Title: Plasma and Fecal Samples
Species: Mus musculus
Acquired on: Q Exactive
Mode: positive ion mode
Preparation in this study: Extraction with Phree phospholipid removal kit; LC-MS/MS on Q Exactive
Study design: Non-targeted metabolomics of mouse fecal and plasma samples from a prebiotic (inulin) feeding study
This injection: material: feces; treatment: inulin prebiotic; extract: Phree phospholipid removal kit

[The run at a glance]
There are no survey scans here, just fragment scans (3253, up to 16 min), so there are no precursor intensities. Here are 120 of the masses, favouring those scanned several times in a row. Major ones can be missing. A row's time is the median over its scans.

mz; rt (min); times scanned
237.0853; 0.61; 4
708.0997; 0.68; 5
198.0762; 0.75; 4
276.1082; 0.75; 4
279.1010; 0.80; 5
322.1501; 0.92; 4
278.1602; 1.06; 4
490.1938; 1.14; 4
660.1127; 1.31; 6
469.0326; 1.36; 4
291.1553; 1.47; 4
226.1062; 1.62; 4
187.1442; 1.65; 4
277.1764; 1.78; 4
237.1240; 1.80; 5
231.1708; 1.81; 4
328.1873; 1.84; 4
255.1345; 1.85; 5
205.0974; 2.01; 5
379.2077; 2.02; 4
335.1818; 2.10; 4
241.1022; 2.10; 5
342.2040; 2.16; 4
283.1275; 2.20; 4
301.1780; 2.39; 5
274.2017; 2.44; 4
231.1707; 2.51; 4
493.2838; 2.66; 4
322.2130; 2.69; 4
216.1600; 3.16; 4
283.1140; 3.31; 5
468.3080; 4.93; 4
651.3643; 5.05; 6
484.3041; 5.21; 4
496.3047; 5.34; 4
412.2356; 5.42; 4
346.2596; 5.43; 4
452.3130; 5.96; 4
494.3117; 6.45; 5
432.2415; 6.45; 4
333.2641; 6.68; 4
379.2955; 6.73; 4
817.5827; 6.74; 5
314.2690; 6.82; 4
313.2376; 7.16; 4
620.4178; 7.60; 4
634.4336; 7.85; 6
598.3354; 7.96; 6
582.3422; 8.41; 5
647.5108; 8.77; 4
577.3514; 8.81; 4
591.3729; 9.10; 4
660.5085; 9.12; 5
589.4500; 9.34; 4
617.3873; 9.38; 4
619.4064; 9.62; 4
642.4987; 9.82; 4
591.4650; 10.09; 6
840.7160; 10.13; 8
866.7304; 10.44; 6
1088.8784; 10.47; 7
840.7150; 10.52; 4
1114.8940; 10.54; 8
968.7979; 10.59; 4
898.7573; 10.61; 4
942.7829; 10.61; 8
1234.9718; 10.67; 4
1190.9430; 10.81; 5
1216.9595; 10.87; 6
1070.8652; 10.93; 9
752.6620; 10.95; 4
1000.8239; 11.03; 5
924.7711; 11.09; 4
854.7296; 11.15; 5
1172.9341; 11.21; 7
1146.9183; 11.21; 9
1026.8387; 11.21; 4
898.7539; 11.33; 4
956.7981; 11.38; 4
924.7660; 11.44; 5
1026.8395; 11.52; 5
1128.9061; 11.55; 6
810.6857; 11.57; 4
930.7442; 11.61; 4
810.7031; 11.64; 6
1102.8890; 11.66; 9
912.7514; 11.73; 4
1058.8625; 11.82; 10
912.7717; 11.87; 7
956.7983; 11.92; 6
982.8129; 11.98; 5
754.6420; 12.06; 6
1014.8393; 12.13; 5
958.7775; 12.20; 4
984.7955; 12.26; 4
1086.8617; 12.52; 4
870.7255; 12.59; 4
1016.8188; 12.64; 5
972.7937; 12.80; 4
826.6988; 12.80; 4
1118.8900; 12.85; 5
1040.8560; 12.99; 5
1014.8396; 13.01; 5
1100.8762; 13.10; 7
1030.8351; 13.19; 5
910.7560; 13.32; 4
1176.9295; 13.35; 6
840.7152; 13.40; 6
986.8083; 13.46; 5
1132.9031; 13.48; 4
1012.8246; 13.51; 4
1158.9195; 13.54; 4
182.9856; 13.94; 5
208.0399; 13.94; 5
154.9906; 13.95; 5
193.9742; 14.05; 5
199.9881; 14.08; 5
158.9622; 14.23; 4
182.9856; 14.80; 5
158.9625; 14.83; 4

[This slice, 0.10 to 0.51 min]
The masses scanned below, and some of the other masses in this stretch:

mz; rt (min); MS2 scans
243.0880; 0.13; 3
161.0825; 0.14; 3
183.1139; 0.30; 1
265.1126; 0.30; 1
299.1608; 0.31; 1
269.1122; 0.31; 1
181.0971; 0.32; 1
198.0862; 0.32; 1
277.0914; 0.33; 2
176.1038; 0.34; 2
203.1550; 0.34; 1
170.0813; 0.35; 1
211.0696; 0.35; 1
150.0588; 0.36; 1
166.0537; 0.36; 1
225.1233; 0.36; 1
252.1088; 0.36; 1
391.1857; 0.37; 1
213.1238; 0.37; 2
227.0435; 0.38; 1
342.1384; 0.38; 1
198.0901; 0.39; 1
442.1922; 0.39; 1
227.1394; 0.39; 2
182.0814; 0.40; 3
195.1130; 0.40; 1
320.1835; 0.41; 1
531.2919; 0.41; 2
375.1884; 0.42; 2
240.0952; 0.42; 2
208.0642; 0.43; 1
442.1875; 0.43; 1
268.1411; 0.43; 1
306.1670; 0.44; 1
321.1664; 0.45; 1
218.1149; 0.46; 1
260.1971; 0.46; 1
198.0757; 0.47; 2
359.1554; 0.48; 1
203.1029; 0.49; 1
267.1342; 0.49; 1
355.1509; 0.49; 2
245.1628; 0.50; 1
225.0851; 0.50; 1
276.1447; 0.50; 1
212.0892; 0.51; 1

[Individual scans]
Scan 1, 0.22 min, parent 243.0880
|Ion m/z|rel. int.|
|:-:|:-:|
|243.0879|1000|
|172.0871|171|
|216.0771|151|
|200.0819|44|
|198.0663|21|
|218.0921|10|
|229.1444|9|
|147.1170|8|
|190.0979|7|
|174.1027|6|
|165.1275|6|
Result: lumichrome, C12H10N4O2, [M+H]+, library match (level 2). SMILES Cc1cc2nc3nc(O)nc(O)c3nc2cc1C. (Organoheterocyclic compounds / Pteridines and derivatives).
Peak formulas, by exact mass:
172.0871 = C10H10N3+
198.0663 = C11H8N3O+
200.0819 = C11H10N3O+
216.0771 = C11H10N3O2+
243.0879 = C12H11N4O2+ precursor

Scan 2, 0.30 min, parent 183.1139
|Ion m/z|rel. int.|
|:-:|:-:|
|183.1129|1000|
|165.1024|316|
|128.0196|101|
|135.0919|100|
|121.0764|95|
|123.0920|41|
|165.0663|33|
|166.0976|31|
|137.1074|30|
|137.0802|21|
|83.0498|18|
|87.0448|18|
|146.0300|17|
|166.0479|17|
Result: Best ion formula, uncertain: C9H15N2O2+. This scan alone may not settle the call. Estimated probability 0.82.
Peak formulas, by exact mass:
83.0498 = C5H7O+
87.0448 = C4H7O2+
121.0764 = C7H9N2+
123.0920 = C7H11N2+
135.0919 = C8H11N2+
137.1074 = C8H13N2+
165.1024 = C9H13N2O+
183.1129 = C9H15N2O2+ precursor

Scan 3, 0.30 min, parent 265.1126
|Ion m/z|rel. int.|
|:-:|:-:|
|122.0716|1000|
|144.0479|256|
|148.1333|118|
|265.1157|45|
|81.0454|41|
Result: The ion is C12H17N4OS+. Estimated probability 1.00. Likely class: Diazines.
Peak formulas, by exact mass:
81.0454 = C4H5N2+
122.0716 = C6H8N3+
144.0479 = C6H10NOS+

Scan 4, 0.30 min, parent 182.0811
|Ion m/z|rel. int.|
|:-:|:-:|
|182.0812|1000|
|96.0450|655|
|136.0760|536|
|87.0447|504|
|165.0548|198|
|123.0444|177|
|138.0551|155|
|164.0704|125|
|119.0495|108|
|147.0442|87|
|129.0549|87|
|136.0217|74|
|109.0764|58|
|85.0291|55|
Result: Tentatively Tyrosine, NC(Cc1ccc(O)cc1)C(=O)O (C9H11NO3, [M+H]+). Estimated probability 0.63.
Ranked candidates for C9H11NO3 [M+H]+:
Tyrosine, NC(Cc1ccc(O)cc1)C(=O)O 63%
not listed 37%
Peak formulas, by exact mass:
85.0291 = C4H5O2+
87.0447 = C4H7O2+
96.0450 = C5H6NO+
119.0495 = C8H7O+
123.0444 = C7H7O2+
129.0549 = C6H9O3+
136.0760 = C8H10NO+
138.0551 = C7H8NO2+
147.0442 = C9H7O2+
164.0704 = C9H10NO2+
165.0548 = C9H9O3+
182.0812 = C9H12NO3+ precursor

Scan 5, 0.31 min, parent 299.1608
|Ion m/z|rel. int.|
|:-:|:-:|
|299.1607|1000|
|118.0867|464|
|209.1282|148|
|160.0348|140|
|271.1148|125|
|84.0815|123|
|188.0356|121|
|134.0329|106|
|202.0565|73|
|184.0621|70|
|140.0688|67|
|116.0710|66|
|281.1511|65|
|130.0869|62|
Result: Mass differences fit H2O to 281.1511. By mass alone: 130.0869 C6H12NO2+, 118.0867 C5H12NO2+, 116.0710 C5H10NO2+, 84.0815 C5H10N+. No formula scored well. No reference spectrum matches.

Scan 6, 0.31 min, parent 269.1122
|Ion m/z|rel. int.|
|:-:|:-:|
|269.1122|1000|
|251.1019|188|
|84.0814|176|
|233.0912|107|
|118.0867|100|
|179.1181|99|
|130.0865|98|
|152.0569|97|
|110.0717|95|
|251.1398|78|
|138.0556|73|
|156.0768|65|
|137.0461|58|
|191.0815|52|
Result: Mass differences fit H2O to 251.1019, 2 H2O to 233.0912. By mass alone: 138.0556 C7H8NO2+, 137.0461 C5H5N4O+, 130.0865 C6H12NO2+, 118.0867 C5H12NO2+, 84.0814 C5H10N+. No formula scored well. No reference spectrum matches.

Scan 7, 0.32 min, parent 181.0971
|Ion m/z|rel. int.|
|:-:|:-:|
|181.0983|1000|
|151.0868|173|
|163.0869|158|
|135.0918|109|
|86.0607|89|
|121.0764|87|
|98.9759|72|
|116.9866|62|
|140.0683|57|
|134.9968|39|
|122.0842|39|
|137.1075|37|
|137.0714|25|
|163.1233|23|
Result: The ion is C9H13N2O2+. Estimated probability 0.99.
Peak formulas, by exact mass:
86.0607 = C4H8NO+
121.0764 = C7H9N2+
122.0842 = C7H10N2+•
135.0918 = C8H11N2+
137.0714 = C7H9N2O+
137.1075 = C8H13N2+
151.0868 = C8H11N2O+
163.0869 = C9H11N2O+
181.0983 = C9H13N2O2+ precursor

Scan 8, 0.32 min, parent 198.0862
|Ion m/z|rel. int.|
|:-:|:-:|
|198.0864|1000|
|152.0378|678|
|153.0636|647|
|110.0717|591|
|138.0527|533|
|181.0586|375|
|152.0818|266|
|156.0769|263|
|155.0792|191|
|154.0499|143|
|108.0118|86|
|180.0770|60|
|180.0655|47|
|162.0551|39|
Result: [M+Na]+ of C6H13N3O3, probably Citrulline, NC(=O)NCCCC(N)C(=O)O. Estimated probability 0.83. Likely class: Carboxylic acids and derivatives.
Ranked candidates for C6H13N3O3 [M+Na]+:
Citrulline, NC(=O)NCCCC(N)C(=O)O 83%
not listed 17%
Peak formulas, by exact mass:
110.0717 = C5H8N3+
138.0527 = C5H9NNaO2+
153.0636 = C5H10N2NaO2+
155.0792 = C5H12N2NaO2+
156.0769 = C6H10N3O2+
181.0586 = C6H10N2NaO3+
198.0864 = C6H13N3NaO3+ precursor

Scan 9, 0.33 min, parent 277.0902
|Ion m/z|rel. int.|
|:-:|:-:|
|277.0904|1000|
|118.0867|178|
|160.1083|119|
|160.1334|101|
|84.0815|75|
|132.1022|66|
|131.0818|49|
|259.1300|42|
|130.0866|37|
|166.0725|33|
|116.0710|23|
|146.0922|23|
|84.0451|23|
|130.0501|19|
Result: By mass alone: 146.0922 C5H12N3O2+, 131.0818 C5H11N2O2+, 130.0866 C6H12NO2+, 130.0501 C5H8NO3+, 118.0867 C5H12NO2+, 116.0710 C5H10NO2+, 84.0815 C5H10N+, 84.0451 C4H6NO+. No formula scored well. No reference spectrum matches.

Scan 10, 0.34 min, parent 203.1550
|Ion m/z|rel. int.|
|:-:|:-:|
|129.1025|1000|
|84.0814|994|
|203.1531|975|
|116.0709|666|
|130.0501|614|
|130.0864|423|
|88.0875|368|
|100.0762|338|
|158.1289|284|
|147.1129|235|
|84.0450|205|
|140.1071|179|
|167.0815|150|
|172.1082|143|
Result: By mass alone: 84.0814 C5H10N+. No formula scored well. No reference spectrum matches.

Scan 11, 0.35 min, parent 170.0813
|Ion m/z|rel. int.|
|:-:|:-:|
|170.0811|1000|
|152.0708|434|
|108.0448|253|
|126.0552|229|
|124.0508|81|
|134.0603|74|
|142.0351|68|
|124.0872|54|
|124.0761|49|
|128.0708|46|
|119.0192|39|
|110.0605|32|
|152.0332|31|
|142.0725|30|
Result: The ion is C8H12NO3+. Estimated probability 0.99.
Peak formulas, by exact mass:
108.0448 = C6H6NO+
110.0605 = C6H8NO+
124.0761 = C7H10NO+
126.0552 = C6H8NO2+
128.0708 = C6H10NO2+
134.0603 = C8H8NO+
152.0708 = C8H10NO2+
170.0811 = C8H12NO3+ precursor

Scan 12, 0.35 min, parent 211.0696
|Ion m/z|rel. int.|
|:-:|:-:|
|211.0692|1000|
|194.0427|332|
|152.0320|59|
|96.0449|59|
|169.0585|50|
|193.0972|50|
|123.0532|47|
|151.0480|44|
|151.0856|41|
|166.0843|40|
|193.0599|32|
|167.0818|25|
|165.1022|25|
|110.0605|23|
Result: [M+Na]+ of C7H12N2O4, probably Aceglutamide, CC(=O)NC(CCC(N)=O)C(=O)O. Estimated probability 0.88. Likely class: Carboxylic acids and derivatives.
Ranked candidates for C7H12N2O4 [M+Na]+:
Aceglutamide, CC(=O)NC(CCC(N)=O)C(=O)O 88%
not listed 12%
Peak formulas, by exact mass:
96.0449 = C5H6NO+
110.0605 = C6H8NO+
123.0532 = C4H8N2NaO+
151.0480 = C5H8N2NaO2+
152.0320 = C5H7NNaO3+
169.0585 = C5H10N2NaO3+
194.0427 = C7H9NNaO4+
211.0692 = C7H12N2NaO4+ precursor

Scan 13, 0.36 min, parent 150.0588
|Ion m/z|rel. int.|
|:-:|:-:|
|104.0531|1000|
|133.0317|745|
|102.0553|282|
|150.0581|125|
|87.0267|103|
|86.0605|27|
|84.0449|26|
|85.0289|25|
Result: Methionine, CSCCC(N)C(=O)O; C5H11NO2S, [M+H]+. No standard was run. Estimated probability 0.91. Likely class: Carboxylic acids and derivatives.
Ranked candidates for C5H11NO2S [M+H]+:
Methionine, CSCCC(N)C(=O)O 91%
not listed 9%
Peak formulas, by exact mass:
87.0267 = C4H7S+
102.0553 = C4H8NO2+
104.0531 = C4H10NS+
133.0317 = C5H9O2S+
150.0581 = C5H12NO2S+ precursor

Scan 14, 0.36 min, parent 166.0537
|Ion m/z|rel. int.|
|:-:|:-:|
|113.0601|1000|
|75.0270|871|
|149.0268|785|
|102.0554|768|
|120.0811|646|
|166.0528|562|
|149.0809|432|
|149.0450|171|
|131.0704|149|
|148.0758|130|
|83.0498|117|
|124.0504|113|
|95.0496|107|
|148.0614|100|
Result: Best ion formula, uncertain: C5H12NO3S+.

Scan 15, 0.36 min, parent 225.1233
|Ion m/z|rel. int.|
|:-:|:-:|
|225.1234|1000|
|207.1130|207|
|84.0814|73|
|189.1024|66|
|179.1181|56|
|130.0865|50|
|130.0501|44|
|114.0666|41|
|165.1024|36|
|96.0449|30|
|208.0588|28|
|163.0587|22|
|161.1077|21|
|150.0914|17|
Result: The ion is C11H17N2O3+. Estimated probability 0.99.
Peak formulas, by exact mass:
84.0814 = C5H10N+
96.0449 = C5H6NO+
130.0501 = C5H8NO3+
130.0865 = C6H12NO2+
150.0914 = C9H12NO+
161.1077 = C10H13N2+
165.1024 = C9H13N2O+
179.1181 = C10H15N2O+
189.1024 = C11H13N2O+
207.1130 = C11H15N2O2+
225.1234 = C11H17N2O3+ precursor

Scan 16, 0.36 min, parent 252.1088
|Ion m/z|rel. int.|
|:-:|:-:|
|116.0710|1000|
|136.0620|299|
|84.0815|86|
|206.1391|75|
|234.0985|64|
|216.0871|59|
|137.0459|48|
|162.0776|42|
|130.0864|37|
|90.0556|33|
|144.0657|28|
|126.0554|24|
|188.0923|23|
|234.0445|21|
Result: Ion C9H18NO7+, likely [M+H]+ of C9H17NO7; structure open. Estimated probability 0.86.
Ranked candidates for C9H17NO7 [M+H]+:
CC(NC(C=O)C(O)C(O)C(O)CO)C(=O)O 12%
not listed 88%
Peak formulas, by exact mass:
84.0815 = C5H10N+
116.0710 = C5H10NO2+
216.0871 = C9H14NO5+
234.0985 = C9H16NO6+

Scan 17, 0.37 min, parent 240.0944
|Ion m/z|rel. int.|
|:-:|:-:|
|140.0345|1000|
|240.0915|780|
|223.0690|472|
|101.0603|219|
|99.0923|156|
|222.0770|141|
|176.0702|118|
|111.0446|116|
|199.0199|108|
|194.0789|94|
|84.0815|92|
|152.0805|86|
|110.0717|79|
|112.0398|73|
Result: Mass differences fit NH3 to 223.0690. By mass alone: 112.0398 C5H6NO2+, 111.0446 C6H7O2+, 101.0603 C5H9O2+, 99.0923 C5H11N2+, 84.0815 C5H10N+. Tentative formulas, best first: C8H15N3NaO4+, score 0.33. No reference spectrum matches.

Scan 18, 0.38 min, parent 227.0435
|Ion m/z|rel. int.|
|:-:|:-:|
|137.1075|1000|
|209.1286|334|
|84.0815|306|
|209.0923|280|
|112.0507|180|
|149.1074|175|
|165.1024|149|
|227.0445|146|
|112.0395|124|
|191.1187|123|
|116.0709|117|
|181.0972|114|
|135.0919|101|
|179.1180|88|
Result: Comes out with scan 12, and the two masses fit one molecule, C7H12N2O4, as [M+Na]+ there and [M+K]+ here. Going by this scan only: By mass alone: 116.0709 C5H10NO2+, 112.0507 C4H6N3O+, 112.0395 C5H6NO2+. No formula scored well. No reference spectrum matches.

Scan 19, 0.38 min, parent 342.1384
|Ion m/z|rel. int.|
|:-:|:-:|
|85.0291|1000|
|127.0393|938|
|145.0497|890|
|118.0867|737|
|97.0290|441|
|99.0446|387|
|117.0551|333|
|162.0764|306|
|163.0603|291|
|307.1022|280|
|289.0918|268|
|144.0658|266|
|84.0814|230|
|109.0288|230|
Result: The ion is C12H24NO10+. Estimated probability 1.00.
Peak formulas, by exact mass:
85.0291 = C4H5O2+
97.0290 = C5H5O2+
99.0446 = C5H7O2+
109.0288 = C6H5O2+
117.0551 = C5H9O3+
127.0393 = C6H7O3+
145.0497 = C6H9O4+
162.0764 = C6H12NO4+
163.0603 = C6H11O5+
289.0918 = C12H17O8+
307.1022 = C12H19O9+

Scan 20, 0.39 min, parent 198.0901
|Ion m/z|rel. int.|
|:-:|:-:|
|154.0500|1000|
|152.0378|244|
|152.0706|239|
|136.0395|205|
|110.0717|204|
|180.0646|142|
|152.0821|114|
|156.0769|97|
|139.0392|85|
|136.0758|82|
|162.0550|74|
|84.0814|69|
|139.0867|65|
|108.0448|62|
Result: By mass alone: 139.0392 C7H7O3+, 108.0448 C6H6NO+, 84.0814 C5H10N+. No formula scored well. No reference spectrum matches.

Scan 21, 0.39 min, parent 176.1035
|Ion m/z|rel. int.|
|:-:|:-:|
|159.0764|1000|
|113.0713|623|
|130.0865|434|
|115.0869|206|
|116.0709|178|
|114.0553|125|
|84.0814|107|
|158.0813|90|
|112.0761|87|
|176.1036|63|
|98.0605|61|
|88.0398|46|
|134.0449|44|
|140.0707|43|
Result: Elutes with scan 8, and together they fit one molecule, C6H13N3O3, as [M+Na]+ there and [M+H]+ here. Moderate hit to Citrulline, N=C(O)NCCCC(N)C(=O)O; C6H13N3O3 as [M+H]+. The formula is firmer than the structure. Class: Organic acids and derivatives / Carboxylic acids and derivatives.
Peak formulas, by exact mass:
113.0713 = C5H9N2O+
114.0553 = C5H8NO2+
115.0869 = C5H11N2O+
116.0709 = C5H10NO2+
159.0764 = C6H11N2O3+
176.1036 = C6H14N3O3+ precursor

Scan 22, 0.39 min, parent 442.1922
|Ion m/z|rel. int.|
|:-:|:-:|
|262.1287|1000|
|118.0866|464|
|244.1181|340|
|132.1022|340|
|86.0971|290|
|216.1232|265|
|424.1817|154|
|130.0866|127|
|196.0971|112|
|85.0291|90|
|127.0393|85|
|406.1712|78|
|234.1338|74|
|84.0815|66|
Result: The ion is C17H32NO12+. Estimated probability 0.97.
Peak formulas, by exact mass:
84.0815 = C5H10N+
85.0291 = C4H5O2+
86.0971 = C5H12N+
118.0866 = C5H12NO2+
127.0393 = C6H7O3+
130.0866 = C6H12NO2+
132.1022 = C6H14NO2+
196.0971 = C10H14NO3+
216.1232 = C10H18NO4+
234.1338 = C10H20NO5+
244.1181 = C11H18NO5+
262.1287 = C11H20NO6+
406.1712 = C17H28NO10+
424.1817 = C17H30NO11+

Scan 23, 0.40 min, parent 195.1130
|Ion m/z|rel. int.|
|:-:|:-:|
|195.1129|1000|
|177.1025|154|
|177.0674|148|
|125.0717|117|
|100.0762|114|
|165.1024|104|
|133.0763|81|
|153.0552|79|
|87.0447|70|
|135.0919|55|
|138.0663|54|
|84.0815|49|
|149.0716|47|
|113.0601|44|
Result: Ion C10H15N2O2+, likely [M+H]+ of C10H14N2O2; structure open. Estimated probability 0.82.
Peak formulas, by exact mass:
84.0815 = C5H10N+
87.0447 = C4H7O2+
100.0762 = C5H10NO+
113.0601 = C6H9O2+
125.0717 = C6H9N2O+
133.0763 = C8H9N2+
135.0919 = C8H11N2+
149.0716 = C8H9N2O+
165.1024 = C9H13N2O+
177.1025 = C10H13N2O+
195.1129 = C10H15N2O2+ precursor

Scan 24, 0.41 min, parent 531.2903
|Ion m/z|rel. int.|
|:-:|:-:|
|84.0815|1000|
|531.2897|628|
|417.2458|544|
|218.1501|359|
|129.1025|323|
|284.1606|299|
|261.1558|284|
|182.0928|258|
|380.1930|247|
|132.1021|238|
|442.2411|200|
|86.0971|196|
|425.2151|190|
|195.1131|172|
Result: Tentative: None-AqKA[3-NH2-n] (C21H38N8O8, [M+H]+), CC(N)C(=O)NC(CCC(=O)NC(CCCCNC(=O)C(N)CC(N)=O)C(=O)NC(C)C(=O)O)C(N)=O, or a close isomer. Class: Organic acids and derivatives / Carboxylic acids and derivatives.
Peak formulas, by exact mass:
84.0815 = C5H10N+
129.1025 = C6H13N2O+
182.0928 = C8H12N3O2+
195.1131 = C10H15N2O2+
218.1501 = C9H20N3O3+
261.1558 = C10H21N4O4+
284.1606 = C13H22N3O4+
380.1930 = C17H26N5O5+
417.2458 = C17H33N6O6+
425.2151 = C18H29N6O6+
442.2411 = C18H32N7O6+
531.2897 = C21H39N8O8+ precursor

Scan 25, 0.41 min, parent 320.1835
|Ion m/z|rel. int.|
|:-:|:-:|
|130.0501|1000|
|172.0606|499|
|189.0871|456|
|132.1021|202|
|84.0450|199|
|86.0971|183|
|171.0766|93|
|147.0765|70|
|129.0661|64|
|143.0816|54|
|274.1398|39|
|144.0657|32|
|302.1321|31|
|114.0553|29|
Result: By mass alone: 171.0766 C7H11N2O3+, 147.0765 C5H11N2O3+, 143.0816 C6H11N2O2+, 132.1021 C6H14NO2+, 130.0501 C5H8NO3+, 129.0661 C5H9N2O2+, 86.0971 C5H12N+, 84.0450 C4H6NO+. No formula scored well. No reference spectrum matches.

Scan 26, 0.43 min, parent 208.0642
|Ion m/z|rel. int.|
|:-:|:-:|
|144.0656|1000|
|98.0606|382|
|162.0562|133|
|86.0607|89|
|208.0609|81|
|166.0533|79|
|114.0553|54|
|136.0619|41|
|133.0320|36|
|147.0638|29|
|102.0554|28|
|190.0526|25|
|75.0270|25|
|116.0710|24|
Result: Ion C7H14NO4S+, likely [M+H]+ of C7H13NO4S; structure open. Estimated probability 0.97. Likely class: Carboxylic acids and derivatives.
Ranked candidates for C7H13NO4S [M+H]+:
N-Acetylmethionine sulfoxide, CC(=O)NC(CCS(C)=O)C(=O)O 23%
not listed 77%
Peak formulas, by exact mass:
86.0607 = C4H8NO+
98.0606 = C5H8NO+
114.0553 = C5H8NO2+
144.0656 = C6H10NO3+
166.0533 = C5H12NO3S+

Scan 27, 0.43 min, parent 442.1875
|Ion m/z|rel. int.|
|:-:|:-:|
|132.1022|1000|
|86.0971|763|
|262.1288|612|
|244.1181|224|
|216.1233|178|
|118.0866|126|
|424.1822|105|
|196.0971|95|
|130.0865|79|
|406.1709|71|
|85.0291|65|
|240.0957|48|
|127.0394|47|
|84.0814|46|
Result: By mass alone: 132.1022 C6H14NO2+, 130.0865 C6H12NO2+, 118.0866 C5H12NO2+, 86.0971 C5H12N+, 85.0291 C4H5O2+. Tentative formulas, best first: C24H28NO7+, score 0.49. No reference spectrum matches.

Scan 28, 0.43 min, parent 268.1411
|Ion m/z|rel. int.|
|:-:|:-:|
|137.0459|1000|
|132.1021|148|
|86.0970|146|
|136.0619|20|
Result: Ion C11H18N5O3+, likely [M+H]+ of C11H17N5O3; structure open. Estimated probability 0.90. Likely class: Carboxylic acids and derivatives.
Peak formulas, by exact mass:
86.0970 = C5H12N+
132.1021 = C6H14NO2+
137.0459 = C5H5N4O+

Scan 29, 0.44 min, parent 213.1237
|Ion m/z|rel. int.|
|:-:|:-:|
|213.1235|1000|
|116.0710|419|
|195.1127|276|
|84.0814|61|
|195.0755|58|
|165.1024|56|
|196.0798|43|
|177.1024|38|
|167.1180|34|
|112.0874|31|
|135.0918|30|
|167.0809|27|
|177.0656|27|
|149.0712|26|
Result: The ion is C10H17N2O3+. Estimated probability 1.00. Likely class: Carboxylic acids and derivatives.
Peak formulas, by exact mass:
84.0814 = C5H10N+
116.0710 = C5H10NO2+
135.0918 = C8H11N2+
149.0712 = C8H9N2O+
165.1024 = C9H13N2O+
167.0809 = C8H11N2O2+
167.1180 = C9H15N2O+
177.1024 = C10H13N2O+
195.1127 = C10H15N2O2+
213.1235 = C10H17N2O3+ precursor

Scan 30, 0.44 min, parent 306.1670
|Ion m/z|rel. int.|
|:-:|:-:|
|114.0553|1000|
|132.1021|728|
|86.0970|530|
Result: By mass alone: 132.1021 C6H14NO2+, 114.0553 C5H8NO2+, 86.0970 C5H12N+. Tentative formulas, best first: C12H24N3O6+, score 0.11. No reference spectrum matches.

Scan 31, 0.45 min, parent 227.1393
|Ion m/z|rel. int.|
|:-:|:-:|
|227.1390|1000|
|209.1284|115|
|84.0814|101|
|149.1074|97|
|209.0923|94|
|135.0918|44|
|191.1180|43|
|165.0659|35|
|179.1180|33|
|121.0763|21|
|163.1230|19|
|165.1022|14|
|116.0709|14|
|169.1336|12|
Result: Ion C11H19N2O3+, likely [M+H]+ of C11H18N2O3; structure open. Estimated probability 0.92.
Peak formulas, by exact mass:
84.0814 = C5H10N+
116.0709 = C5H10NO2+
121.0763 = C7H9N2+
135.0918 = C8H11N2+
149.1074 = C9H13N2+
163.1230 = C10H15N2+
165.0659 = C8H9N2O2+
165.1022 = C9H13N2O+
169.1336 = C9H17N2O+
179.1180 = C10H15N2O+
191.1180 = C11H15N2O+
209.1284 = C11H17N2O2+
227.1390 = C11H19N2O3+ precursor

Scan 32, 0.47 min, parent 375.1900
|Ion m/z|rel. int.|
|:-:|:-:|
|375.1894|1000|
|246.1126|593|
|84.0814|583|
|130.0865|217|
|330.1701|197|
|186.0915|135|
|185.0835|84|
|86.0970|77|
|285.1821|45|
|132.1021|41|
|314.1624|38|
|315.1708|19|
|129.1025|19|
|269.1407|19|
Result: Mass differences fit CH3NO to 330.1701. By mass alone: 132.1021 C6H14NO2+, 130.0865 C6H12NO2+, 86.0970 C5H12N+, 84.0814 C5H10N+. Tentative formulas, best first: C20H27N2O5+, score 0.08. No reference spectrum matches.

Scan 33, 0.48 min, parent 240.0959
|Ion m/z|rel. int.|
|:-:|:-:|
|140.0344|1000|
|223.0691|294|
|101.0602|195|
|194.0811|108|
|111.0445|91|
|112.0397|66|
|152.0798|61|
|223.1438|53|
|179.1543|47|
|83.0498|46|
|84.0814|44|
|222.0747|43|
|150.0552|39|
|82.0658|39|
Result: [M+Na]+ of C8H15N3O4, probably Acetylcitrulline, CC(=O)NC(CCCNC(N)=O)C(=O)O. Estimated probability 0.77. Likely class: Carboxylic acids and derivatives. This ion alone may not settle the call.
Peak formulas, by exact mass:
83.0498 = C5H7O+
84.0814 = C5H10N+
101.0602 = C5H9O2+
111.0445 = C6H7O2+
112.0397 = C5H6NO2+
140.0344 = C6H6NO3+
152.0798 = C5H11N3NaO+
223.0691 = C8H12N2NaO4+

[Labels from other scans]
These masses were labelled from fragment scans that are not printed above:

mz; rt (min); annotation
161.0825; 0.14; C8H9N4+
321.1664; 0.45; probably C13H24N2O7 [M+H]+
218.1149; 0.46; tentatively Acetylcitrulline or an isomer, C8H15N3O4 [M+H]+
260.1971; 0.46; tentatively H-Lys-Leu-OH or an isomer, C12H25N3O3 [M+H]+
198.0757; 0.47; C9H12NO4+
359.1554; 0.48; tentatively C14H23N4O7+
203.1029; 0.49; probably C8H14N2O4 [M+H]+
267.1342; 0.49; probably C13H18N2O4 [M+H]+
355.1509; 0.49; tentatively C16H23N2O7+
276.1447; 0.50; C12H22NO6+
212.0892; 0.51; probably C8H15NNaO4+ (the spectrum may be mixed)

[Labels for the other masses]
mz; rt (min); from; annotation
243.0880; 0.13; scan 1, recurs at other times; putatively lumichrome, C12H10N4O2 [M+H]+ (perhaps background, or a peak's tail)
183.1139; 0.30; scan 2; tentatively C9H15N2O2+
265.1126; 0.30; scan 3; C12H17N4OS+
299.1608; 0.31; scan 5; unlabelled
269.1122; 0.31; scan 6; unlabelled
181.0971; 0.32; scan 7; C9H13N2O2+
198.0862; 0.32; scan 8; likely Citrulline, C6H13N3O3 [M+Na]+
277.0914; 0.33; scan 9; unlabelled
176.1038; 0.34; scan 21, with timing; probably [M+H]+ of the molecule that gives 198.0862 (likely Citrulline)
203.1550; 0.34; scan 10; unlabelled
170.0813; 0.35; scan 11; C8H12NO3+
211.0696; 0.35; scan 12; likely Aceglutamide, C7H12N2O4 [M+Na]+
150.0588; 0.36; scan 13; Methionine, C5H11NO2S [M+H]+
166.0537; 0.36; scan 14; tentatively C5H12NO3S+
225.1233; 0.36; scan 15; C11H17N2O3+
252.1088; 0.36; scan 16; probably C9H17NO7 [M+H]+
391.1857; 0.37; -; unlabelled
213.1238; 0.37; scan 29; C10H17N2O3+
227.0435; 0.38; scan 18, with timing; probably [M+K]+ of the molecule that gives 211.0696 (likely Aceglutamide)
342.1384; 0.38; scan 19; C12H24NO10+
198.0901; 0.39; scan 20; unlabelled
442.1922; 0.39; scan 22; C17H32NO12+
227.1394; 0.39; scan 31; probably C11H18N2O3 [M+H]+
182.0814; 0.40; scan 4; tentatively Tyrosine, C9H11NO3 [M+H]+
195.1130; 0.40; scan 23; probably C10H14N2O2 [M+H]+
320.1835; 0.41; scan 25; unlabelled
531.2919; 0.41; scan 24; tentatively None-AqKA[3-NH2-n] or an isomer, C21H38N8O8 [M+H]+
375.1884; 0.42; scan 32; unlabelled
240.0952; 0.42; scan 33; likely Acetylcitrulline, C8H15N3O4 [M+Na]+
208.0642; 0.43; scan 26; probably C7H13NO4S [M+H]+
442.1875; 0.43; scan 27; unlabelled
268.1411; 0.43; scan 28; probably C11H17N5O3 [M+H]+
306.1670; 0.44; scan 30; unlabelled
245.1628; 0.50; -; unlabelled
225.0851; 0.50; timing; probably [M+Na]+ of the molecule that gives 203.1029 (C8H14N2O4)

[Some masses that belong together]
- At 0.32 min, 2 masses probably come from one molecule, likely Citrulline (C6H13N3O3): 198.0862 [M+Na]+ and 176.1038 [M+H]+.
- At 0.35 min, 2 masses probably come from one molecule, likely Aceglutamide (C7H12N2O4): 211.0696 [M+Na]+ and 227.0435 [M+K]+.
- At 0.49 min, 2 masses probably come from one molecule, C8H14N2O4: 203.1029 [M+H]+ and 225.0851 [M+Na]+.